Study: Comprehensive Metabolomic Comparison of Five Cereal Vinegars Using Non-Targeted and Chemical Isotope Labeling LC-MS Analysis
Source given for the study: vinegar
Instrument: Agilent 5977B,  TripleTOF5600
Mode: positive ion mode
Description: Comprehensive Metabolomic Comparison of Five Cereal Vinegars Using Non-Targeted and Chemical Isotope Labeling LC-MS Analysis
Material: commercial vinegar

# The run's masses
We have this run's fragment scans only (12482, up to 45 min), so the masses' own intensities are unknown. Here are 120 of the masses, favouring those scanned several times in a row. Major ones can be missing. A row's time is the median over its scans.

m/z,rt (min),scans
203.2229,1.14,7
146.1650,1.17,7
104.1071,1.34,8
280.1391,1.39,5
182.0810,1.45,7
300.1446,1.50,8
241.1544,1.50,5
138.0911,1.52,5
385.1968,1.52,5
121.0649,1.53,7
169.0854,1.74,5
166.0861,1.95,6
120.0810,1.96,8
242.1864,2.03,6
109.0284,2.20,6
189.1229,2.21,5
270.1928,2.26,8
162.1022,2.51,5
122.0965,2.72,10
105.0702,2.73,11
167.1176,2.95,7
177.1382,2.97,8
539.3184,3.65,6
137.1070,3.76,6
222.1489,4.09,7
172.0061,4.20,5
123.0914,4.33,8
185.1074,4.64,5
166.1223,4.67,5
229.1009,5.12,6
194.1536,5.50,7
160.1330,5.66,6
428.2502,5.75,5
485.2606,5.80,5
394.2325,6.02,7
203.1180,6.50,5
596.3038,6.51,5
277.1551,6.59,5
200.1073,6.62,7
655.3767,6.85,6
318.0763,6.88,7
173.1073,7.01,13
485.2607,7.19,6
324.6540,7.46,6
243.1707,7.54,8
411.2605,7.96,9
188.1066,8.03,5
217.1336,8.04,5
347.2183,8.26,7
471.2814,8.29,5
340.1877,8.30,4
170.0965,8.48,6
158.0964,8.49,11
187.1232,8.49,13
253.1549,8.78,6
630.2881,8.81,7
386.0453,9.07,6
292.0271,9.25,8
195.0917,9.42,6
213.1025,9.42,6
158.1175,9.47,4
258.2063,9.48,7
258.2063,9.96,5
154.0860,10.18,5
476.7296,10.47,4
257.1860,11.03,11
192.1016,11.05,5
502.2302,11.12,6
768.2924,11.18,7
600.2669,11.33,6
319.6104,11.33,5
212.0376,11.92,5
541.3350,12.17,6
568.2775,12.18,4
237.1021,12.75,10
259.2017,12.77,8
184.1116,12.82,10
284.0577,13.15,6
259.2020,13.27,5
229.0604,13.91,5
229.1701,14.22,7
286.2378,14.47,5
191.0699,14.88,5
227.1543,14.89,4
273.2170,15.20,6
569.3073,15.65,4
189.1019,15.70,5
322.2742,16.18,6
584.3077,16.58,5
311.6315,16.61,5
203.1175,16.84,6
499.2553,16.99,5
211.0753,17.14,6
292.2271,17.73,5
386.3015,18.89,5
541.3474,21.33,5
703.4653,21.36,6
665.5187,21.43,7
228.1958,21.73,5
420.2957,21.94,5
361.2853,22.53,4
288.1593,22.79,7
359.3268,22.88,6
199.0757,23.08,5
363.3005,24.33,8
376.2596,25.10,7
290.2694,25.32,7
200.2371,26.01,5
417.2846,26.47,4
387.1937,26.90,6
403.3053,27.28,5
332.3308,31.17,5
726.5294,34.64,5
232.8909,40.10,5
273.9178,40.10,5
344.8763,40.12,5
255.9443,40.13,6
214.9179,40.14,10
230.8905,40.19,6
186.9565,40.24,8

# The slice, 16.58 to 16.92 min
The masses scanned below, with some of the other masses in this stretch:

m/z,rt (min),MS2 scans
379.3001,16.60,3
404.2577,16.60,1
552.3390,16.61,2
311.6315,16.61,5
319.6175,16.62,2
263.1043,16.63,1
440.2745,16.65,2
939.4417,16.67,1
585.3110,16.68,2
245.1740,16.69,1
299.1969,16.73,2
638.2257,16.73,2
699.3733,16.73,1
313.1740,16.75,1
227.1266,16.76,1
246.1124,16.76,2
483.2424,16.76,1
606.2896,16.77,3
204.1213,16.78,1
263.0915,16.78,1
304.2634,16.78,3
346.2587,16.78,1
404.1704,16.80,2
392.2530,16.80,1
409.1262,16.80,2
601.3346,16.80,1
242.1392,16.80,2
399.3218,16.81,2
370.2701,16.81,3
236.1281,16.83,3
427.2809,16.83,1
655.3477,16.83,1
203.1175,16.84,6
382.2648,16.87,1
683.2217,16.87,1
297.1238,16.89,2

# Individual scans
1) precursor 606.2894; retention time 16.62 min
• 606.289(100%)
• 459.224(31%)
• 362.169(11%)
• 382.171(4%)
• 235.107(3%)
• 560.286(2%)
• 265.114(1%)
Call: Likely formula C30H41N5O7 ([M+Na]+, ion C30H41N5NaO7+). Estimated probability 0.95. Class: Polypeptides.
Assigned peaks:
235.107 C10H16N2NaO3+
560.286 C29H39N5NaO5+ (CH2O2 lost)
606.289 precursor

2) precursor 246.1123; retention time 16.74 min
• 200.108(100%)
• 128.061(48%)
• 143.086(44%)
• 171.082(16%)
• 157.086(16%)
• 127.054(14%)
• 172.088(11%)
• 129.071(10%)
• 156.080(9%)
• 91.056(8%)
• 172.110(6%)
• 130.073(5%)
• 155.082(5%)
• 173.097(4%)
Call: The ion is C14H16NO3+. Estimated probability 1.00.
Assigned peaks:
127.054 C10H7+ (C4H9NO3 lost)
129.071 C10H9+ (C4H7NO3 lost)
143.086 C11H11+ (C3H5NO3 lost)
156.080 C11H10N+ (C3H6O3 lost)
157.086 C8H13O3+ (C6H3N lost)
171.082 C12H11O+ (C2H5NO2 lost)
172.088 C12H12O+•
173.097 C12H13O+ (C2H3NO2 lost)
200.108 C13H14NO+ (CH2O2 lost)

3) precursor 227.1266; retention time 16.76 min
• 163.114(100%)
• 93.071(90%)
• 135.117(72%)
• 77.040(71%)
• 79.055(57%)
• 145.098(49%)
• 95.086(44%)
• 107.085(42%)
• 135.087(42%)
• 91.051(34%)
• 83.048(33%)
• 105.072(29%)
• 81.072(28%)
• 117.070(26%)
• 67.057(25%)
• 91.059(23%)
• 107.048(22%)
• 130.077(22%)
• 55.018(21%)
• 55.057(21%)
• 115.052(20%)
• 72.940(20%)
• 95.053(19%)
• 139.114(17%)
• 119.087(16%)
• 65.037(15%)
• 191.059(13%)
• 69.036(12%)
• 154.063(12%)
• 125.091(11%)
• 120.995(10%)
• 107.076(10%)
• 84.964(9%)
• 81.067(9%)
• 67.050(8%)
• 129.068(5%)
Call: Best ion formula, uncertain: C12H19O4+. Much of the strong signal is not assigned to this ion.

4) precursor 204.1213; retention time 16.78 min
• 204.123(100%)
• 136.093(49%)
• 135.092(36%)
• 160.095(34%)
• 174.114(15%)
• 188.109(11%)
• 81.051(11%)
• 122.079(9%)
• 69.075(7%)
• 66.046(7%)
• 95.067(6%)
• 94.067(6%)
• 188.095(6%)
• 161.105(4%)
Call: The ion is C12H15N2O+. The selected precursor is its M+1 isotope peak.

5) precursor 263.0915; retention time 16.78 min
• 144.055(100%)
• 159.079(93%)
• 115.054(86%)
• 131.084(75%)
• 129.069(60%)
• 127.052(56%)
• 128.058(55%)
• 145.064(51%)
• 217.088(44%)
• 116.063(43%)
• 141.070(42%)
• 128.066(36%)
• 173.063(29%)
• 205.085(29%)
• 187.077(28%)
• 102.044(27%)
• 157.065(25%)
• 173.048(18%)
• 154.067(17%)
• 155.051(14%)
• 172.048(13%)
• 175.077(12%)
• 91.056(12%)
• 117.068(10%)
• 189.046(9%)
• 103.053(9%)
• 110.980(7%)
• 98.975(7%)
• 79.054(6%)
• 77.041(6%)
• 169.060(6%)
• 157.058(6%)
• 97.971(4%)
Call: The ion is C14H15O5+. A better scan would help confirm this.

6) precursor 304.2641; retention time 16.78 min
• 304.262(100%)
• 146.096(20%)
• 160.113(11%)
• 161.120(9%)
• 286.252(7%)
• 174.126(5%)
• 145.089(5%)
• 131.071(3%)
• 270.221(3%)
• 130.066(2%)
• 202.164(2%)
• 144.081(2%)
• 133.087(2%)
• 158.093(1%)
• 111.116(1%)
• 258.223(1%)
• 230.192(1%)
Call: Candidate ion formulas, none certain: C20H34NO+ 0.93. The first would be C20H33NO as [M+H]+. Assuming C20H34NO+: fragment formulas: 270.221 C19H28N+, 258.223 C18H28N+, 230.192 C16H24N+, 160.113 C11H14N+, 146.096 C10H12N+, 144.081 C10H10N+, 130.066 C9H8N+, 111.116 C8H15+.

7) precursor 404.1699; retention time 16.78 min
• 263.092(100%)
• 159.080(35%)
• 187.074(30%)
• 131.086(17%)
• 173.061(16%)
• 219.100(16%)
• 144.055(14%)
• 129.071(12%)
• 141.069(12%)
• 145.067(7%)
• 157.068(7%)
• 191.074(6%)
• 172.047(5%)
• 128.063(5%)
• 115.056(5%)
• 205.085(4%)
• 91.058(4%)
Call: Small ions: 131.086 C10H11+, 129.071 C10H9+.

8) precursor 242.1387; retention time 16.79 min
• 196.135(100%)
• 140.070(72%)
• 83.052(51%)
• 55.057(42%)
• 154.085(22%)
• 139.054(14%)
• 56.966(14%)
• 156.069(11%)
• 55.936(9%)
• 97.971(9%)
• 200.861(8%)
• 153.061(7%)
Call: The ion is C12H20NO4+. A better scan would help confirm this.

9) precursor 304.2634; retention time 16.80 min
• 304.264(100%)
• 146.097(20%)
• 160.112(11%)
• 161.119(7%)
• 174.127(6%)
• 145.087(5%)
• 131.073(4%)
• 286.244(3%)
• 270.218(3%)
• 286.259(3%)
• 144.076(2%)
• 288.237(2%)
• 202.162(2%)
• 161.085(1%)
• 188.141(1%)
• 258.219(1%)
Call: Candidate ion formulas, none certain: C20H34NO+ 0.68. The first would be C20H33NO as [M+H]+. Assuming C20H34NO+: assigned product ions: 174.127 C12H16N+, 160.112 C11H14N+, 146.097 C10H12N+.

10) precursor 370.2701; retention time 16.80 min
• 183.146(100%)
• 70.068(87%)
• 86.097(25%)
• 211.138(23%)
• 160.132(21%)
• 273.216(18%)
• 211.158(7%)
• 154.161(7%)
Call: The ion is C19H36N3O4+. A better scan would help confirm this. Much of the strong signal is not assigned to this ion.

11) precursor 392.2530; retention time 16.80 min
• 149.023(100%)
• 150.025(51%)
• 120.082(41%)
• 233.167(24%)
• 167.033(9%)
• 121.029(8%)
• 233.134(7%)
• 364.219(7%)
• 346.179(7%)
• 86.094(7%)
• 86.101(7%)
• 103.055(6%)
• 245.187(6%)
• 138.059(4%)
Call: Small ions: 120.082 C8H10N+, 103.055 C8H7+. Commonly read as 120.082 (phenylalanine immonium), though other structures fit.

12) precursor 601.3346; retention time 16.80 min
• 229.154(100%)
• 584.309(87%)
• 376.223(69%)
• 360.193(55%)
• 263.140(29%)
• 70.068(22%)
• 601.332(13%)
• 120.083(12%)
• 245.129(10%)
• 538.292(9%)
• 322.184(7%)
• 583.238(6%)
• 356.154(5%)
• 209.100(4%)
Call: Elutes with scan 1, and the two masses fit one molecule, C30H41N5O7, as [M+Na]+ there and [M+NH4]+ here. That would make the ion C30H45N6O7+.
Structure candidates for C30H44N6O7 [M+H]+, most likely first:
CCC(C)C1NC(=O)C(CCC(N)=O)NC(=O)C(CCCN)NC(=O)C(Cc2ccccc2)OC(=O)C2CCCN2C1=O (in silico) 0.11
something else 0.89
Assigned peaks:
245.129 C14H17N2O2+
263.140 C14H19N2O3+
360.193 C19H26N3O4+
376.223 C20H30N3O4+
584.309 C30H42N5O7+ (NH3 lost)
601.332 precursor

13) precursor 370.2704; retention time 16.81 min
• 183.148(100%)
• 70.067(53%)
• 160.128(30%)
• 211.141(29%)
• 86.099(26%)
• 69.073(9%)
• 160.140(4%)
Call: The ion is C19H36N3O4+. A better scan would help confirm this.

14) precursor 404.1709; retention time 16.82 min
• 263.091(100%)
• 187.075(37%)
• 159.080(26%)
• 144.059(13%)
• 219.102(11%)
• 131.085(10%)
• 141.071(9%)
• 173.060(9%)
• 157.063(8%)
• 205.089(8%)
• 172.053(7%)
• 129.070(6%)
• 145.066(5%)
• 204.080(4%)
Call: Small ions: 141.071 C11H9+, 129.070 C10H9+.

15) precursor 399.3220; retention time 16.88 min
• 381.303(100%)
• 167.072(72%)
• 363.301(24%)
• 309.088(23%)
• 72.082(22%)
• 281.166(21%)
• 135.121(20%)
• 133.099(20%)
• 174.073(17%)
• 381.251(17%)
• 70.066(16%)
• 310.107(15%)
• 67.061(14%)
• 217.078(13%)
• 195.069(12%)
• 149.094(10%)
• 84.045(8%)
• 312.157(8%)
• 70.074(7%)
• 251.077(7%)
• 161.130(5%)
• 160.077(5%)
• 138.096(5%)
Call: Mass differences fit 2 H2O to 363.301. Small ions: 84.045 C4H6NO+, 72.082 C4H10N+, 70.066 C4H8N+. Commonly read as 70.066 (proline immonium), though other structures fit.

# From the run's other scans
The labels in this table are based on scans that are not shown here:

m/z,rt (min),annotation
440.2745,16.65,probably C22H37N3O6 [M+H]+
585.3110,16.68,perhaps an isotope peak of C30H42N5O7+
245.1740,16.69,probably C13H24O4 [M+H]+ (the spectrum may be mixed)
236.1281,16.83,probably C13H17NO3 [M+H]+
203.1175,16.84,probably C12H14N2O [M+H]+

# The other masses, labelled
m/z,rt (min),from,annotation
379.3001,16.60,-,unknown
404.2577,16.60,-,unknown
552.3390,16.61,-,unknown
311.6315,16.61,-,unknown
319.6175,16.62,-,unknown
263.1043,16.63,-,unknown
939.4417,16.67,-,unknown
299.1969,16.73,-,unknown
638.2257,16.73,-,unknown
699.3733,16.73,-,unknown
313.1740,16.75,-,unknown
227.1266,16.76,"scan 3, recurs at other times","tentatively C12H19O4+ (the spectrum may be mixed) (perhaps background, or a peak's tail)"
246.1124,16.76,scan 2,C14H16NO3+
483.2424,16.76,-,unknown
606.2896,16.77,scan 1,probably C30H41N5O7 [M+Na]+
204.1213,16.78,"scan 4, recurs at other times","perhaps an isotope peak of C12H15N2O+ (perhaps background, or a peak's tail)"
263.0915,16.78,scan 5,probably C14H15O5+
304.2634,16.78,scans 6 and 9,unknown
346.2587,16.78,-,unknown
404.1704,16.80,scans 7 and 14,unknown
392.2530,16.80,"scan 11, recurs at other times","unknown (perhaps background, or a peak's tail)"
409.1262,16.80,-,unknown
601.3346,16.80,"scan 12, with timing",probably [M+NH4]+ of the molecule that gives 606.2896 (C30H41N5O7)
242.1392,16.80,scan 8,probably C12H20NO4+
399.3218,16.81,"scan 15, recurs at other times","unknown (perhaps background, or a peak's tail)"
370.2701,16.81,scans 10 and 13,probably C19H36N3O4+ (the spectrum may be mixed)
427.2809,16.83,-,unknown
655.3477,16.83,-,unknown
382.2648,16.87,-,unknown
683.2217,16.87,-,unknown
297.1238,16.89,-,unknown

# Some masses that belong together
- At 16.77 min, 2 masses probably come from one molecule, C30H41N5O7: 606.2896 [M+Na]+ and 601.3346 [M+NH4]+.